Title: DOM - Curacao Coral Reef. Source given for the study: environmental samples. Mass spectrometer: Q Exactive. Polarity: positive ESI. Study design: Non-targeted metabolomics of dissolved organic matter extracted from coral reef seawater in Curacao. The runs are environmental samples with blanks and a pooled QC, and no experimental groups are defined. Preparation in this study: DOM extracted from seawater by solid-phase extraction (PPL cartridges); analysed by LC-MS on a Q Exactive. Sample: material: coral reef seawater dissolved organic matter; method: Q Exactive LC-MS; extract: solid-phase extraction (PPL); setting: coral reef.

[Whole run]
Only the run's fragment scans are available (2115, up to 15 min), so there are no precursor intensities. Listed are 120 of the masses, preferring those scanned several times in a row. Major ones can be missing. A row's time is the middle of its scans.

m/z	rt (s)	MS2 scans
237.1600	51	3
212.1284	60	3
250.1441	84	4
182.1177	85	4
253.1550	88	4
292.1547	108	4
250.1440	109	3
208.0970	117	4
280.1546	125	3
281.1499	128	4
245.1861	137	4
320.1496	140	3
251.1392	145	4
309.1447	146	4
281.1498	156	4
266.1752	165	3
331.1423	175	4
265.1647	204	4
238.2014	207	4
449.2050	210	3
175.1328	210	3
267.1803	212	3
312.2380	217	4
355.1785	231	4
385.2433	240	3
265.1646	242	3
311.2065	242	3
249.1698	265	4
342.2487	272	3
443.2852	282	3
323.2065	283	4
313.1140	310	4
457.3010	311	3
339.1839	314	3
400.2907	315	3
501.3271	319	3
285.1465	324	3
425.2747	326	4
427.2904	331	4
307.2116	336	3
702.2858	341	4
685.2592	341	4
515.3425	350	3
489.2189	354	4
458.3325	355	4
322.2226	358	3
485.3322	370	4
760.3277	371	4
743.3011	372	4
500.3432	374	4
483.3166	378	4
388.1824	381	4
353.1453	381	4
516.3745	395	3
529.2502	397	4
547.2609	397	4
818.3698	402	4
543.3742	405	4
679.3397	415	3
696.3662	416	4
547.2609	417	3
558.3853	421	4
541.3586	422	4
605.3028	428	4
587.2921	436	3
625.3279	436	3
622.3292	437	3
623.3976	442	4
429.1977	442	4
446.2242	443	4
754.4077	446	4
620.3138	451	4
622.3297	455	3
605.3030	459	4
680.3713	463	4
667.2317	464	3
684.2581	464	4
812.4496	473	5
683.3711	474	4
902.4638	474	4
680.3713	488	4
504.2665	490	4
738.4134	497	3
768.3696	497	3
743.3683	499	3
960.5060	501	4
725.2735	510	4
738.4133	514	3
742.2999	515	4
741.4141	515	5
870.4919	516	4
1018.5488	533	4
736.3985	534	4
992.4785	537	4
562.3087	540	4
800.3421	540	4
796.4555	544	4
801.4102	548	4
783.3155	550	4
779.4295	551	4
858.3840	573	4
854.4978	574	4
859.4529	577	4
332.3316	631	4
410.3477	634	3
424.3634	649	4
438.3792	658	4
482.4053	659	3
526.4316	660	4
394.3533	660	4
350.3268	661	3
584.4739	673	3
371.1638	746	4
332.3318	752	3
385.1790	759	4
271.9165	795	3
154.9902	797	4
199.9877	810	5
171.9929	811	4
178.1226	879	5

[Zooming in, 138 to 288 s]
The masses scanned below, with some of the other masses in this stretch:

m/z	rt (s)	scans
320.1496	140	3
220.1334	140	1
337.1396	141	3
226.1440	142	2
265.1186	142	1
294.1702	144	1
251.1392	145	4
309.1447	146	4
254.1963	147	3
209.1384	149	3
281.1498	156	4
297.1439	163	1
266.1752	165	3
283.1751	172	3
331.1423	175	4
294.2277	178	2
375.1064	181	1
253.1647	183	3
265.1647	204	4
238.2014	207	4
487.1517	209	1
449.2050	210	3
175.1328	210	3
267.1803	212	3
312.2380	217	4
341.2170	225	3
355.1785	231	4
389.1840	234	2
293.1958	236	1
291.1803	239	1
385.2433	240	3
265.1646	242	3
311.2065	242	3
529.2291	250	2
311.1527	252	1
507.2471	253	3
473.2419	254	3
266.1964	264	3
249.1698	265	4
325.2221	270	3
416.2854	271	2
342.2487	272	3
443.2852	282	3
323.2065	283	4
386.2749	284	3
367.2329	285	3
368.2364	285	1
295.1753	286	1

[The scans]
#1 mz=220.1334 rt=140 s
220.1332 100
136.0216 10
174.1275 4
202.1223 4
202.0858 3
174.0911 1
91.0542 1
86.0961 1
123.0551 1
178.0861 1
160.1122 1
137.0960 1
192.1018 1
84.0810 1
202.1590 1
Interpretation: C13H18NO2+; most likely C13H17NO2 as [M+H]+. No structure assigned.

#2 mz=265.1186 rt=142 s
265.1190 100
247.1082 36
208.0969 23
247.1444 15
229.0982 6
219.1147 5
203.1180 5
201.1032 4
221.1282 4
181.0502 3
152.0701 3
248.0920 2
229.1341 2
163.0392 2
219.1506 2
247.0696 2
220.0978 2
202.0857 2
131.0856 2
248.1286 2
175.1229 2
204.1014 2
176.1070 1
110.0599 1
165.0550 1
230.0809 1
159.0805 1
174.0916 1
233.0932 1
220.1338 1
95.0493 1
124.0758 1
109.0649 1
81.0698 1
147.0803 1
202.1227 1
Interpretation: Tentative composition C13H17N2O4+. (p = 0.77).
Peak formulas, by exact mass:
  110.0599 = C6H8NO+ loss of C7H9NO3
  131.0856 = C10H11+ loss of C3H6N2O4
  152.0701 = C8H10NO2+ loss of C5H7NO2
  163.0392 = C9H7O3+ loss of C4H10N2O
  165.0550 = C9H9O3+ loss of C4H8N2O
  175.1229 = C11H15N2+ loss of C2H2O4
  176.1070 = C11H14NO+ loss of C2H3NO3
  181.0502 = C9H9O4+ loss of C4H8N2
  201.1032 = C12H13N2O+ loss of CH2O2 + H2O
  202.0857 = C12H12NO2+ loss of CH5NO2
  203.1180 = C12H15N2O+ loss of CH2O3
  204.1014 = C12H14NO2+ loss of CH3NO2
  208.0969 = C11H14NO3+ loss of C2H3NO
  220.0978 = C12H14NO3+ loss of CH3NO
  221.1282 = C12H17N2O2+ loss of CO2
  229.0982 = C13H13N2O2+ loss of 2 H2O
  247.1082 = C13H15N2O3+ loss of H2O
  248.0920 = C13H14NO4+ loss of NH3
  265.1190 = C13H17N2O4+ precursor

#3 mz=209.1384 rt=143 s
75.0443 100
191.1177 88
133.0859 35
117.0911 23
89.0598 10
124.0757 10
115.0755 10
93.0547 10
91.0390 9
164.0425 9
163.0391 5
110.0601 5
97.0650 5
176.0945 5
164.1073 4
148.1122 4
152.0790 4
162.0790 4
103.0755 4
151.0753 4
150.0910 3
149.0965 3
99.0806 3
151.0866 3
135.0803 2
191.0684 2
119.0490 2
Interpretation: By mass alone: 133.0859 C6H13O3+, 124.0757 C7H10NO+, 117.0911 C6H13O2+, 110.0601 C6H8NO+, 93.0547 C3H9O3+, 91.0390 C3H7O3+, 89.0598 C4H9O2+, 75.0443 C3H7O2+. Often a marker: 133.0859 (polyethylene glycol unit); isomers are possible.

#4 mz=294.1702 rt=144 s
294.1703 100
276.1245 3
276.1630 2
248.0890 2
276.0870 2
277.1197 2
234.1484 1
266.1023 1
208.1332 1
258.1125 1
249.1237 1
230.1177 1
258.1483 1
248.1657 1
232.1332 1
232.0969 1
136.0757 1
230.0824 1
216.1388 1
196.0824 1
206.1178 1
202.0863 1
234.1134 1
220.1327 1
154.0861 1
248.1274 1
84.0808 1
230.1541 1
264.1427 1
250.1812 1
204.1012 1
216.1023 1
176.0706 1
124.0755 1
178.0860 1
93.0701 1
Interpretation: The ion is C16H24NO4+. A better scan would help confirm this. (p = 0.98).
Peak formulas, by exact mass:
  84.0808 = C5H10N+
  93.0701 = C7H9+
  124.0755 = C7H10NO+ loss of C9H14O3
  136.0757 = C8H10NO+ loss of C8H14O3
  154.0861 = C8H12NO2+ loss of C8H12O2
  176.0706 = C10H10NO2+ loss of C6H14O2
  178.0860 = C10H12NO2+ loss of C6H12O2
  204.1012 = C12H14NO2+ loss of C4H10O2
  206.1178 = C12H16NO2+ loss of C4H8O2
  208.1332 = C12H18NO2+ loss of C4H6O2
  216.1023 = C13H14NO2+
  216.1388 = C14H18NO+ loss of C2H6O3
  220.1327 = C13H18NO2+ loss of C3H6O2
  230.1177 = C14H16NO2+
  230.1541 = C15H20NO+ loss of CH2O2 + H2O
  232.0969 = C13H14NO3+
  232.1332 = C14H18NO2+ loss of C2H6O2
  234.1134 = C13H16NO3+ loss of C3H8O
  234.1484 = C14H20NO2+ loss of C2H4O2
  248.1274 = C14H18NO3+ loss of C2H6O
  248.1657 = C15H22NO2+ loss of CH2O2
  250.1812 = C15H24NO2+ loss of CO2
  258.1483 = C16H20NO2+ loss of 2 H2O
  294.1703 = C16H24NO4+ precursor

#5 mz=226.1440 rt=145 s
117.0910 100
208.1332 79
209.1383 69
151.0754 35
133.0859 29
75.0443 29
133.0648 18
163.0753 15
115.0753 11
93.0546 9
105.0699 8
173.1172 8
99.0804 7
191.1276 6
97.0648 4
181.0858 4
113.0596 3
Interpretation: C12H20NO3+; most likely C12H19NO3 as [M+H]+. No structure assigned. (p = 0.74).
Peak formulas, by exact mass:
  75.0443 = C3H7O2+ loss of C9H13NO
  93.0546 = C3H9O3+ loss of C9H11N
  97.0648 = C6H9O+ loss of C6H11NO2
  99.0804 = C6H11O+ loss of C6H9NO2
  105.0699 = C8H9+ loss of C4H11NO3
  115.0753 = C6H11O2+ loss of C6H9NO
  117.0910 = C6H13O2+ loss of C6H7NO
  133.0648 = C9H9O+
  151.0754 = C9H11O2+ loss of C3H9NO
  163.0753 = C10H11O2+
  173.1172 = C9H17O3+ loss of C3H3N
  208.1332 = C12H18NO2+ loss of H2O

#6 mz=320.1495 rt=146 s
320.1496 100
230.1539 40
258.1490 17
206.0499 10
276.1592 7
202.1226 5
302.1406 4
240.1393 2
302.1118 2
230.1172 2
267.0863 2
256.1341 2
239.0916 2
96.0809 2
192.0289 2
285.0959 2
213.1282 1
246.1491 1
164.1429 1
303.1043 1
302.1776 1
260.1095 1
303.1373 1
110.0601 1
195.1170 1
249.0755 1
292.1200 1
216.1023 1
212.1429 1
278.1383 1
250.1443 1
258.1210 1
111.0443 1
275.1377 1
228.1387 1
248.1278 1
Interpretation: C17H22NO5+; most likely C17H21NO5 as [M+H]+. No structure assigned. (p = 0.70).
Peak formulas, by exact mass:
  202.1226 = C13H16NO+ loss of C4H6O4
  230.1172 = C14H16NO2+ loss of C3H6O3
  230.1539 = C15H20NO+ loss of C2H2O4
  239.0916 = C12H15O5+ loss of C5H7N
  240.1393 = C16H18NO+ loss of CH4O4
  256.1341 = C16H18NO2+ loss of CH2O2 + H2O
  258.1490 = C16H20NO2+ loss of CH2O3
  276.1592 = C16H22NO3+ loss of CO2
  320.1496 = C17H22NO5+ precursor

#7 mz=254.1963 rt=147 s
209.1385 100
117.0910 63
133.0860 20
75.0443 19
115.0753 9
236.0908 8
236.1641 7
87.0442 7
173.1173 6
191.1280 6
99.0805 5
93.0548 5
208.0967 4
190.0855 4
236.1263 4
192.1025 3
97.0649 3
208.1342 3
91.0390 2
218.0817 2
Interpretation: C11H28NO5+; most likely C11H24O5 as [M+NH4]+. No structure assigned. (p = 0.84).
Peak formulas, by exact mass:
  75.0443 = C3H7O2+
  87.0442 = C4H7O2+
  93.0548 = C3H9O3+ loss of C8H19NO2
  99.0805 = C6H11O+
  115.0753 = C6H11O2+
  117.0910 = C6H13O2+
  133.0860 = C6H13O3+
  173.1173 = C9H17O3+
  191.1280 = C9H19O4+
  209.1385 = C9H21O5+ loss of C2H7N

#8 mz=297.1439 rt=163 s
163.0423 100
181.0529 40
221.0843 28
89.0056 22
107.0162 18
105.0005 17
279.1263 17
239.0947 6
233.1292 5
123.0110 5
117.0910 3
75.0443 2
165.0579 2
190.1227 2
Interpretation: Candidate ion formulas, none certain: C14H21N2O5+ 0.26.

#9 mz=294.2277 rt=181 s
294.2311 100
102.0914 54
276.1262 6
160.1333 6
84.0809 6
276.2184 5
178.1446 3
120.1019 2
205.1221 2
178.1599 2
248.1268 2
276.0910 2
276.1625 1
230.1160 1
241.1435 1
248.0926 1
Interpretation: Candidate ion formulas, none certain: C14H32NO5+ 0.92. If right, neutral C14H31NO5, [M+H]+. If C14H32NO5+: fragments: 276.2184 C14H30NO4+, 178.1446 C8H20NO3+, 160.1333 C8H18NO2+, 120.1019 C5H14NO2+, 102.0914 C5H12NO+, 84.0809 C5H10N+.

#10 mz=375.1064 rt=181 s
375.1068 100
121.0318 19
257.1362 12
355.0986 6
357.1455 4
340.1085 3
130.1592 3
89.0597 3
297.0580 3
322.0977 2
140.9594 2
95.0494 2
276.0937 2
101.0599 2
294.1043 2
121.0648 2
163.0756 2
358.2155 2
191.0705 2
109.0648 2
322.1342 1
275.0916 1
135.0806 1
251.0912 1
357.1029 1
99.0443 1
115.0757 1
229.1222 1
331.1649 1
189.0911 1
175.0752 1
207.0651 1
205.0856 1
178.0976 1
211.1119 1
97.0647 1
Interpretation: Mass differences fit HF to 355.0986, C6H6 to 297.0580. By mass alone: 135.0806 C9H11O+, 130.1592 C8H20N+, 115.0757 C6H11O2+, 101.0599 C5H9O2+, 99.0443 C5H7O2+, 95.0494 C6H7O+, 89.0597 C4H9O2+.

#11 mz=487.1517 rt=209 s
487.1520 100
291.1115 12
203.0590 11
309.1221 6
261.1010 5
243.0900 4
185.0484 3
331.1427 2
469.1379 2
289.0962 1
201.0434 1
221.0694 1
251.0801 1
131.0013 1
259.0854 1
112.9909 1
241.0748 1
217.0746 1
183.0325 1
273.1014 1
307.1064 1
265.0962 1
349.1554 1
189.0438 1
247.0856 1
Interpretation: Candidate ion formulas, none certain: C17H32N2O10PS+ 0.19.

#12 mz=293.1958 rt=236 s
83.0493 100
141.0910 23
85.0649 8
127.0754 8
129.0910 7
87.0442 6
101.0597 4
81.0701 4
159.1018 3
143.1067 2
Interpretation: C14H29O6+; most likely C14H28O6 as [M+H]+. No structure assigned. (p = 0.90).
Peak formulas, by exact mass:
  83.0493 = C5H7O+
  85.0649 = C5H9O+
  87.0442 = C4H7O2+
  101.0597 = C5H9O2+ loss of C9H20O4
  127.0754 = C7H11O2+
  129.0910 = C7H13O2+ loss of C7H16O4
  141.0910 = C8H13O2+

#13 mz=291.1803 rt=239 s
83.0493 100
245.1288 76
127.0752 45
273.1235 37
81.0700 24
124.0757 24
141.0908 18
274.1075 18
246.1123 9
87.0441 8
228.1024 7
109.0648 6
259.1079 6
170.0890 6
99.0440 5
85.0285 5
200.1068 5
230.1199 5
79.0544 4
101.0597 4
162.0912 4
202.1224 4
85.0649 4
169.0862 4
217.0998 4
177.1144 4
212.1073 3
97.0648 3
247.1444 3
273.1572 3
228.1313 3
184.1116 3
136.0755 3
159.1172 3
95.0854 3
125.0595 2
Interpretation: C14H27O6+; most likely C14H26O6 as [M+H]+. No structure assigned. (p = 0.89).
Peak formulas, by exact mass:
  79.0544 = C6H7+
  81.0700 = C6H9+
  83.0493 = C5H7O+
  85.0285 = C4H5O2+
  87.0441 = C4H7O2+
  99.0440 = C5H7O2+ loss of C9H20O4
  109.0648 = C7H9O+
  127.0752 = C7H11O2+ loss of C7H16O4
  141.0908 = C8H13O2+ loss of C6H14O4

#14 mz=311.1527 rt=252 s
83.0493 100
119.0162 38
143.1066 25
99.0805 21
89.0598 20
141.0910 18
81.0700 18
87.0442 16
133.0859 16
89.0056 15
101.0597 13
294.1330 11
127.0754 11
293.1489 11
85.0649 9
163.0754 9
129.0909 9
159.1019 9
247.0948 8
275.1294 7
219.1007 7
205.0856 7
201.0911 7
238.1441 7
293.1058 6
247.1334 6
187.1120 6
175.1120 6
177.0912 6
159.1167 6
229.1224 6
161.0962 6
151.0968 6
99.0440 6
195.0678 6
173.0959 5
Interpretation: Candidate ion formulas, none certain: C13H27O6S+ 0.61. If right, neutral C13H26O6S, [M+H]+. If C13H27O6S+: fragments: 195.0678 C7H15O4S+, 177.0912 C11H13O2+, 175.1120 C12H15O+, 173.0959 C12H13O+, 163.0754 C10H11O2+, 161.0962 C11H13O+, 159.1167 C12H15+, 159.1019 C8H15O3+, 151.0968 C6H15O4+, 143.1066 C8H15O2+, 141.0910 C8H13O2+, 133.0859 C6H13O3+, 129.0909 C7H13O2+, 127.0754 C7H11O2+, 119.0162 C4H7O2S+, 101.0597 C5H9O2+, 99.0805 C6H11O+, 99.0440 C5H7O2+, 89.0598 C4H9O2+, 89.0056 C3H5OS+, 87.0442 C4H7O2+, 85.0649 C5H9O+, 83.0493 C5H7O+, 81.0700 C6H9+.

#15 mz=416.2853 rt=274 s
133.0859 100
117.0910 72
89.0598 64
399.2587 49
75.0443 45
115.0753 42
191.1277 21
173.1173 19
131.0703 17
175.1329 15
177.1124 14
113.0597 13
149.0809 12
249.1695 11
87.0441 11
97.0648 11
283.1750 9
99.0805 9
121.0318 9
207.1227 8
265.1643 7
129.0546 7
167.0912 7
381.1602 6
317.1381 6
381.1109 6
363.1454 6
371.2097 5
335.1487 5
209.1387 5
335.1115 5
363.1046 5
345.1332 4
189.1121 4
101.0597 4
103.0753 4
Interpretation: C18H42NO9+; most likely C18H38O9 as [M+NH4]+. No structure assigned. A better scan would help confirm this. (p = 0.93).
Peak formulas, by exact mass:
  75.0443 = C3H7O2+
  87.0441 = C4H7O2+
  89.0598 = C4H9O2+
  97.0648 = C6H9O+
  99.0805 = C6H11O+
  113.0597 = C6H9O2+
  115.0753 = C6H11O2+
  117.0910 = C6H13O2+
  129.0546 = C6H9O3+
  131.0703 = C6H11O3+
  133.0859 = C6H13O3+
  149.0809 = C6H13O4+
  167.0912 = C6H15O5+
  173.1173 = C9H17O3+
  175.1329 = C9H19O3+
  177.1124 = C8H17O4+
  191.1277 = C9H19O4+
  207.1227 = C9H19O5+
  209.1387 = C9H21O5+
  283.1750 = C12H27O7+ loss of C6H15NO2
  399.2587 = C18H39O9+ loss of NH3

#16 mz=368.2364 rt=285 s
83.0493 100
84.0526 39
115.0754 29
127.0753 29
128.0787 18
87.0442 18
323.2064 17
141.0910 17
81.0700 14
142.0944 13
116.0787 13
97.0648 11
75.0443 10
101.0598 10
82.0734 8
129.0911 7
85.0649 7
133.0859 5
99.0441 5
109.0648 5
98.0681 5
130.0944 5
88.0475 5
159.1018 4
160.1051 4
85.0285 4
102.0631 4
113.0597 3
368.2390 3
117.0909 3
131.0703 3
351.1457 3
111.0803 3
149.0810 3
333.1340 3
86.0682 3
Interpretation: By mass alone: 129.0911 C7H13O2+, 115.0754 C6H11O2+, 109.0648 C7H9O+, 101.0598 C5H9O2+, 99.0441 C5H7O2+, 97.0648 C6H9O+, 87.0442 C4H7O2+, 85.0649 C5H9O+, 83.0493 C5H7O+, 81.0700 C6H9+, 75.0443 C3H7O2+.

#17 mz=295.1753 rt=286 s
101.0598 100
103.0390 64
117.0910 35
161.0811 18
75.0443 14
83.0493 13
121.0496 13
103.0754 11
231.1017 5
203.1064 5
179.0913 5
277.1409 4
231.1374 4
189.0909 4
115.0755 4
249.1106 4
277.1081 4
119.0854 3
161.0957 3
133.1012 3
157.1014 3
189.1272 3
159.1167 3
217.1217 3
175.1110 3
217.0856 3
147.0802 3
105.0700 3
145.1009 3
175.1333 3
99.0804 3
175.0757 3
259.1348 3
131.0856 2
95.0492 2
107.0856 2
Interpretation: C13H27O7+; most likely C13H26O7 as [M+H]+. No structure assigned. (p = 0.73).
Peak formulas, by exact mass:
  75.0443 = C3H7O2+
  83.0493 = C5H7O+
  101.0598 = C5H9O2+ loss of C8H18O5
  103.0390 = C4H7O3+ loss of C9H20O4
  103.0754 = C5H11O2+ loss of C8H16O5
  117.0910 = C6H13O2+ loss of C7H14O5
  121.0496 = C4H9O4+ loss of C9H18O3
  161.0811 = C7H13O4+ loss of C6H14O3
  179.0913 = C7H15O5+ loss of C6H12O2

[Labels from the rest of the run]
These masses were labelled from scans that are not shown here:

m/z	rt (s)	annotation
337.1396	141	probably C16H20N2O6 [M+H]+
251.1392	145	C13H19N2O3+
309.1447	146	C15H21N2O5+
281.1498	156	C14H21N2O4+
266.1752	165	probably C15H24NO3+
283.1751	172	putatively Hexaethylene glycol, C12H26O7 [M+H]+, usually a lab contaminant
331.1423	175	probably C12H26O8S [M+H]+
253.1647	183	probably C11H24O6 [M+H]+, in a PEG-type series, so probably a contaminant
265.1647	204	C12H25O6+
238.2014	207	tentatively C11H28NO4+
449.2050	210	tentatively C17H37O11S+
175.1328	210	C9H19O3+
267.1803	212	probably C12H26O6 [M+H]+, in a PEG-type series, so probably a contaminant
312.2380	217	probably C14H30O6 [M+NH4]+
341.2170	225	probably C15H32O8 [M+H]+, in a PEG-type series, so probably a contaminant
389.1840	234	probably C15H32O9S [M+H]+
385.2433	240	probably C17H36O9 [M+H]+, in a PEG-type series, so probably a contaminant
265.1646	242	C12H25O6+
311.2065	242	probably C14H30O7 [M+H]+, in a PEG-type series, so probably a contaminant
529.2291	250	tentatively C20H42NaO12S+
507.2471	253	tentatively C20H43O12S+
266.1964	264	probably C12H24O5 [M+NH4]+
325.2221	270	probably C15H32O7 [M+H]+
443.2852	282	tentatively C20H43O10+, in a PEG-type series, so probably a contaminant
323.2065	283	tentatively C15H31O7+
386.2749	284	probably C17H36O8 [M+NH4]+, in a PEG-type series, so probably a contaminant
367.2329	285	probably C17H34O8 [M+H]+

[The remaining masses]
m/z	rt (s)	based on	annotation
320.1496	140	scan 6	probably C17H21NO5 [M+H]+
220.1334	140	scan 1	probably C13H17NO2 [M+H]+
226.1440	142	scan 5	probably C12H19NO3 [M+H]+
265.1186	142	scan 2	tentatively C13H17N2O4+
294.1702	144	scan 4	probably C16H24NO4+
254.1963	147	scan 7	probably C11H24O5 [M+NH4]+
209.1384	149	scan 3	unknown
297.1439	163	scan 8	unknown
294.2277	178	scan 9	unknown
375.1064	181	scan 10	unknown
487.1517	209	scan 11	unknown
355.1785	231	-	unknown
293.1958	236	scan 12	probably C14H28O6 [M+H]+
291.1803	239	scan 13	probably C14H26O6 [M+H]+
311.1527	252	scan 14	unknown
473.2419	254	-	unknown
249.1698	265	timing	probably [M+H]+ of the molecule that gives 266.1964 (C12H24O5)
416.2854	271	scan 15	probably C18H38O9 [M+NH4]+, in a PEG-type series, so probably a contaminant
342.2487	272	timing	probably [M+NH4]+ of the molecule that gives 325.2221 (C15H32O7)
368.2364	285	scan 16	unknown
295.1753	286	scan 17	probably C13H26O7 [M+H]+

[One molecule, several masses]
- At 264 s, 2 masses probably come from one molecule, C12H24O5: 266.1964 [M+NH4]+ and 249.1698 [M+H]+.
- At 270 s, 2 masses probably come from one molecule, C15H32O7: 325.2221 [M+H]+ and 342.2487 [M+NH4]+.